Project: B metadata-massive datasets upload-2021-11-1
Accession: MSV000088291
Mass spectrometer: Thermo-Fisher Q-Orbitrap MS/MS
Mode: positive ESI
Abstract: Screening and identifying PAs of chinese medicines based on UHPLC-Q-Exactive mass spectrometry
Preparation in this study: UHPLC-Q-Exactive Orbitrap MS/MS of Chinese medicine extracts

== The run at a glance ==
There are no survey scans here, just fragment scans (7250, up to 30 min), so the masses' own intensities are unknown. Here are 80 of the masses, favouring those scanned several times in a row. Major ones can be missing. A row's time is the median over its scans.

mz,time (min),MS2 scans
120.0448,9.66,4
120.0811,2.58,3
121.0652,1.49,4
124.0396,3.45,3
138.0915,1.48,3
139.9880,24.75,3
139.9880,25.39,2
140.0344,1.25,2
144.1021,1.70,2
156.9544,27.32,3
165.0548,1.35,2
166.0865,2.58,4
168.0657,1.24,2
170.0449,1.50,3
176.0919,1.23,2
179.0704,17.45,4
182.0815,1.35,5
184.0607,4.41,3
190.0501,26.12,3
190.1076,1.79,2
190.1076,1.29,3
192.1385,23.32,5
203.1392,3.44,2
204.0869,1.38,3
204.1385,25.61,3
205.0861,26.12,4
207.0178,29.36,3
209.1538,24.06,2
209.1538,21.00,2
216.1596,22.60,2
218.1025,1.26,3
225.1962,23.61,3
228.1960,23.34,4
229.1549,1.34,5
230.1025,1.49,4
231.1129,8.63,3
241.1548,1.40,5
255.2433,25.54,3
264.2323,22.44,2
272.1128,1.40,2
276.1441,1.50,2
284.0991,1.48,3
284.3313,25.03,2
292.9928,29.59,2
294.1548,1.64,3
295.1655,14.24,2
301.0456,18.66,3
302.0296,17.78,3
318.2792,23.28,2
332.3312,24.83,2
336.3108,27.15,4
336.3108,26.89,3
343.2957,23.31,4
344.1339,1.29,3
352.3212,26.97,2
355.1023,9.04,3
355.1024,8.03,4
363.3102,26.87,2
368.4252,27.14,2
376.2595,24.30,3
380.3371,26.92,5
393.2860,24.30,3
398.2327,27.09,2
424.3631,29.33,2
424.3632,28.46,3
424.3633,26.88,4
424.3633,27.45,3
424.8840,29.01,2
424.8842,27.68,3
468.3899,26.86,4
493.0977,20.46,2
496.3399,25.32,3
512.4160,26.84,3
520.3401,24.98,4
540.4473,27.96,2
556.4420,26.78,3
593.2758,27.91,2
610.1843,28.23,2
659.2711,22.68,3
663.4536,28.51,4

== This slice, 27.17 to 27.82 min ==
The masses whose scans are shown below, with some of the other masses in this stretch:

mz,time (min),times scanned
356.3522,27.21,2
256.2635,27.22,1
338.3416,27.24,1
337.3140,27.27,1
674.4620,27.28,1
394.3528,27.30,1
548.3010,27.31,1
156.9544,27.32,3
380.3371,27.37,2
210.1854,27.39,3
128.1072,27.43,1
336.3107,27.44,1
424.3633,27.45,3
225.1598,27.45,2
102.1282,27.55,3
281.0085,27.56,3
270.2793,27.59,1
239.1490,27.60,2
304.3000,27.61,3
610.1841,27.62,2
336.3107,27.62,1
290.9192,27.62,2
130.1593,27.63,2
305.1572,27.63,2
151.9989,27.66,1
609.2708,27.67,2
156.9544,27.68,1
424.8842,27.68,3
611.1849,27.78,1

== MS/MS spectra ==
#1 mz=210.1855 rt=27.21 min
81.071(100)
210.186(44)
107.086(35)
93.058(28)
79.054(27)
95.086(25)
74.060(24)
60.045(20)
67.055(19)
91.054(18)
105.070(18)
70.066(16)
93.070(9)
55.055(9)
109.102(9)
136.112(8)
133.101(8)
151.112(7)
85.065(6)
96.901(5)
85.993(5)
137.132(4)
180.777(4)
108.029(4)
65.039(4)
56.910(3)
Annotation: The ion is C13H24NO+. Estimated probability 0.99.
Peak formulas, by exact mass:
- 210.186 C13H24NO+ precursor
- 151.112 C10H15O+ loss of C3H9N
- 137.132 C10H17+ loss of C3H7NO
- 136.112 C9H14N+ loss of C4H10O
- 133.101 C10H13+
- 109.102 C8H13+ loss of C5H11NO
- 107.086 C8H11+ loss of C5H13NO
- 105.070 C8H9+
- 95.086 C7H11+ loss of C6H13NO
- 93.070 C7H9+ loss of C6H15NO
- 93.058 C6H7N+•
- 91.054 C7H7+
- 85.065 C5H9O+ loss of C8H15N
- 81.071 C6H9+ loss of C7H15NO
- 79.054 C6H7+ loss of C7H17NO
- 74.060 C3H8NO+ loss of C10H16
- 70.066 C4H8N+ loss of C9H16O
- 67.055 C5H7+ loss of C8H17NO
- 60.045 C2H6NO+ loss of C11H18
- 55.055 C4H7+ loss of C9H17NO

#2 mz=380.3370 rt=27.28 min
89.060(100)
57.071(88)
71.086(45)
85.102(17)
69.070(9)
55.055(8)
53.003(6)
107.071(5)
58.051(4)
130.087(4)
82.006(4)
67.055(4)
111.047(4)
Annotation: [M+NH4]+ of C20H42O5; a weak lead is 3,6,9,12-Tetraoxatetracosan-1-ol, CCCCCCCCCCCCOCCOCCOCCOCCO or something close to it. Estimated probability 0.64.
Peak formulas, by exact mass:
- 107.071 C4H11O3+
- 85.102 C6H13+
- 71.086 C5H11+
- 69.070 C5H9+
- 57.071 C4H9+
- 55.055 C4H7+
- 53.003 C3HO+

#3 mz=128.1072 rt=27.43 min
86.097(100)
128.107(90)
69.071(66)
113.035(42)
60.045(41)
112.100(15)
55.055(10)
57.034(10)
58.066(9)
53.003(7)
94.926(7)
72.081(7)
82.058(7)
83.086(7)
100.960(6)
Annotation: The ion is C7H14NO+. Estimated probability 0.99.
Peak formulas, by exact mass:
- 128.107 C7H14NO+ precursor
- 86.097 C5H12N+ loss of C2H2O
- 83.086 C6H11+ loss of CH3NO
- 72.081 C4H10N+ loss of C3H4O
- 69.071 C5H9+ loss of C2H5NO
- 60.045 C2H6NO+ loss of C5H8
- 58.066 C3H8N+ loss of C4H6O
- 57.034 C3H5O+ loss of C4H9N
- 55.055 C4H7+ loss of C3H7NO
- 53.003 C3HO+
Candidates for C7H13NO [M+H]+, with the chance of each:
- N-[(E)-pent-1-enyl]acetamide, CCCC=CNC(C)=O (0.20)
- N-[(E)-pent-2-en-2-yl]acetamide, CCC=C(C)NC(C)=O (0.10)
- something else (0.70)

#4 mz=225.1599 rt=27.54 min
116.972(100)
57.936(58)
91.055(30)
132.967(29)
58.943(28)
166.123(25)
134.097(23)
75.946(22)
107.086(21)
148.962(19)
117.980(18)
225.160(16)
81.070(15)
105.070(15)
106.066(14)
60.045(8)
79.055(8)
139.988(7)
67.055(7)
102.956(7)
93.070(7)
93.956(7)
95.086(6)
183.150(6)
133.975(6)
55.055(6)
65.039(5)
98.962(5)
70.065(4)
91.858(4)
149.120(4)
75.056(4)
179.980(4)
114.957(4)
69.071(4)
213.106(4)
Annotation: Losses from the precursor: C3H9NO2 to 134.097. By mass alone: 166.123 C10H16NO+, 134.097 C9H12N+, 107.086 C8H11+, 106.066 C7H8N+, 105.070 C8H9+, 95.086 C7H11+, 93.070 C7H9+, 91.055 C7H7+, 81.070 C6H9+, 79.055 C6H7+, 67.055 C5H7+, 65.039 C5H5+, 60.045 C2H6NO+. Possible markers: 91.055 (benzyl or tropylium). No confident formula. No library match.

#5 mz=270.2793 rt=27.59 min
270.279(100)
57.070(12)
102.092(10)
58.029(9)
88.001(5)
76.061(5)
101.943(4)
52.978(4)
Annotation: Likely formula C17H35NO ([M+H]+, ion C17H36NO+). Estimated probability 0.93.
Peak formulas, by exact mass:
- 270.279 C17H36NO+ precursor
- 102.092 C5H12NO+ loss of C12H24
- 58.029 C2H4NO+
- 57.070 C4H9+
Candidates for C17H35NO [M+H]+, with the chance of each:
- 4-tridecylmorpholine, CCCCCCCCCCCCCN1CCOCC1 (0.43)
- Capsi-amide, CC(=O)NCCCCCCCCCCCCC(C)C (0.05)
- something else (0.52)

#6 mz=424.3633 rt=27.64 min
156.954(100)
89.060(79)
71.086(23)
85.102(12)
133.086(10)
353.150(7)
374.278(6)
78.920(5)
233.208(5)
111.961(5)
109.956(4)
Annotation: Best ion formula, uncertain: C22H50NO6+. Estimated probability 0.78. Likely class: Organooxygen compounds.
Peak formulas, by exact mass:
- 85.102 C6H13+
- 71.086 C5H11+

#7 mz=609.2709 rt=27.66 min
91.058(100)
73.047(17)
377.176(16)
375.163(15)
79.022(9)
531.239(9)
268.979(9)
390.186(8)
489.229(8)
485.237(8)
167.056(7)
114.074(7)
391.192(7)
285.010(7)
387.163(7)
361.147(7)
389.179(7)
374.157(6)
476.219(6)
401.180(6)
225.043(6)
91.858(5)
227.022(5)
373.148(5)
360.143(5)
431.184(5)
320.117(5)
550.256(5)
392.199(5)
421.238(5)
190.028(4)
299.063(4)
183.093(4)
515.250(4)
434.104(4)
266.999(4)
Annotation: Tentative formulas, best first: C29H46NaO10S+, score 0.15. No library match.

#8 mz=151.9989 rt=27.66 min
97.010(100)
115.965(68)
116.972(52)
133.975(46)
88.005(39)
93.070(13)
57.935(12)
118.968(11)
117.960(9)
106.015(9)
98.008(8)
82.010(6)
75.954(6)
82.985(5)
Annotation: Reads as inorganic or metal-containing ion. Estimated probability 0.80.

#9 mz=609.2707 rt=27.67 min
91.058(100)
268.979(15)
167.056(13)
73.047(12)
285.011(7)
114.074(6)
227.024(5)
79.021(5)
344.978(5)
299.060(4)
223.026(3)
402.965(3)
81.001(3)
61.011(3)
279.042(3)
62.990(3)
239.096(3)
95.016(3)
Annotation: No confident formula. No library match.

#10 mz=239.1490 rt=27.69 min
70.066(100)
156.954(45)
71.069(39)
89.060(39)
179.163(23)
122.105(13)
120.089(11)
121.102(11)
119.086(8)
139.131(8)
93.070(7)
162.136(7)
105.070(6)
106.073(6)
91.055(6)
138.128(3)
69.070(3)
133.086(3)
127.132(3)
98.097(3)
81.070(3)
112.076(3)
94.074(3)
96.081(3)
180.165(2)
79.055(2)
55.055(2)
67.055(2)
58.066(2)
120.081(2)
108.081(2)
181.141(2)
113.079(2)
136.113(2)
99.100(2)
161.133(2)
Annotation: By mass alone: 91.055 C7H7+, 89.060 C4H9O2+. Possible markers: 89.060 (polyethylene glycol unit). No confident formula. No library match.

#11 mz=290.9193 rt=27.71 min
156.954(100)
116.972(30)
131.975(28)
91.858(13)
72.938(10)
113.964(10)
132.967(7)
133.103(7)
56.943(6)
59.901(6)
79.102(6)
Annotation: Reads as inorganic or metal-containing ion. Estimated probability 0.80.

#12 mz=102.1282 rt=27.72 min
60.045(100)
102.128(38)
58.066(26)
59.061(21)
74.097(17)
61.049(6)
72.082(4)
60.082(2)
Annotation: The ion is C6H16N+. Much of the strong signal is not assigned to this ion.

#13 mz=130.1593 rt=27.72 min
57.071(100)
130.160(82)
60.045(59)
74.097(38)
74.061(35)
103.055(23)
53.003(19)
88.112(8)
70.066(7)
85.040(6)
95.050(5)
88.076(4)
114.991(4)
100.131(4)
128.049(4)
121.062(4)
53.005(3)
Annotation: The ion is C8H20N+. Estimated probability 0.98. Likely class: Organonitrogen compounds.
Peak formulas, by exact mass:
- 130.160 C8H20N+ precursor
- 88.112 C5H14N+ loss of C3H6
- 74.097 C4H12N+ loss of C4H8
- 57.071 C4H9+ loss of C4H11N

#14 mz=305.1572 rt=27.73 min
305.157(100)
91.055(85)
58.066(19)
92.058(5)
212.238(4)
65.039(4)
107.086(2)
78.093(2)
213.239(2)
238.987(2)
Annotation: Likely Hexaethylene glycol, OCCOCCOCCOCCOCCOCCO (C12H26O7, [M+Na]+). Another ion of the same compound would help confirm this. Estimated probability 0.83.
Peak formulas, by exact mass:
- 305.157 C12H26NaO7+ precursor
- 91.055 C7H7+
- 65.039 C5H5+

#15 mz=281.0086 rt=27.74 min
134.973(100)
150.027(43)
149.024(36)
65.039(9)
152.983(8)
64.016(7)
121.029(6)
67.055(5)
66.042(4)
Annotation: By mass alone: 67.055 C5H7+, 65.039 C5H5+. No confident formula. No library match.

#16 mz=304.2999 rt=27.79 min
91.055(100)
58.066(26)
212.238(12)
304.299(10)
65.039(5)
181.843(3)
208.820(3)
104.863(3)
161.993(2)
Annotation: Likely Benzododecinium, CCCCCCCCCCCC[N+](C)(C)Cc1ccccc1 or a close isomer (C21H38N, [M]+). Estimated probability 0.79.
Peak formulas, by exact mass:
- 304.299 C21H38N+ precursor
- 212.238 C14H30N+ loss of C7H8
- 91.055 C7H7+
- 65.039 C5H5+
- 58.066 C3H8N+

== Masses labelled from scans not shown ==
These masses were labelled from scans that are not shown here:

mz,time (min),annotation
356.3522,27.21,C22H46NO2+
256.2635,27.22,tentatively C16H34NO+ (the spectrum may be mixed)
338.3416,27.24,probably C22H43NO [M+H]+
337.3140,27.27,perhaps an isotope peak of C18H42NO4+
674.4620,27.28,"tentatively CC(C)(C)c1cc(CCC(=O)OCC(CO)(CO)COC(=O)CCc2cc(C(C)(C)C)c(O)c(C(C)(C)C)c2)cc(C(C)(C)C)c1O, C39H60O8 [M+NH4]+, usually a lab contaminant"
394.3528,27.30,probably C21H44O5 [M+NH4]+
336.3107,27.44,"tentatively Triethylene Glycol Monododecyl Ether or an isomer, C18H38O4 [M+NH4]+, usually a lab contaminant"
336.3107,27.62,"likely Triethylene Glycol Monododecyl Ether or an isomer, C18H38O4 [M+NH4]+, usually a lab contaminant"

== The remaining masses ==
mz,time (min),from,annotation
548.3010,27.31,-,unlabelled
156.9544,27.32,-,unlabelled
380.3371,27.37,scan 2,"tentatively 3,6,9,12-Tetraoxatetracosan-1-ol or an isomer, C20H42O5 [M+NH4]+, usually a lab contaminant"
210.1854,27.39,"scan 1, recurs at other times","C13H24NO+ (perhaps background, or a peak's tail)"
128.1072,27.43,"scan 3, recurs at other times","C7H14NO+ (perhaps background, or a peak's tail)"
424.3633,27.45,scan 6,"tentatively C22H50NO6+, in a PEG-type series, so probably a contaminant"
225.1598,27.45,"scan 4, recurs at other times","unlabelled (perhaps background, or a peak's tail)"
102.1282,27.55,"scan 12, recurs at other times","probably C6H16N+ (the spectrum may be mixed) (perhaps background, or a peak's tail)"
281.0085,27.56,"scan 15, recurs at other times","unlabelled (perhaps background, or a peak's tail)"
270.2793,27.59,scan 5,probably C17H35NO [M+H]+
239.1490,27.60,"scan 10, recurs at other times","unlabelled (perhaps background, or a peak's tail)"
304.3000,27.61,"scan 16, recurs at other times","likely Benzododecinium or an isomer, C21H38N [M]+, usually a lab contaminant (perhaps background, or a peak's tail)"
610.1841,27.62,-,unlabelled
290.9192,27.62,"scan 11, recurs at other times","probably an inorganic or metal-containing ion (perhaps background, or a peak's tail)"
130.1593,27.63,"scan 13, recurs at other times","C8H20N+ (perhaps background, or a peak's tail)"
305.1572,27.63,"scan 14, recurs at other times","likely Hexaethylene glycol, C12H26O7 [M+Na]+, usually a lab contaminant (perhaps background, or a peak's tail)"
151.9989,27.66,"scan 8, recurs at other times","probably an inorganic or metal-containing ion (perhaps background, or a peak's tail)"
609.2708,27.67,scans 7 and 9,unlabelled
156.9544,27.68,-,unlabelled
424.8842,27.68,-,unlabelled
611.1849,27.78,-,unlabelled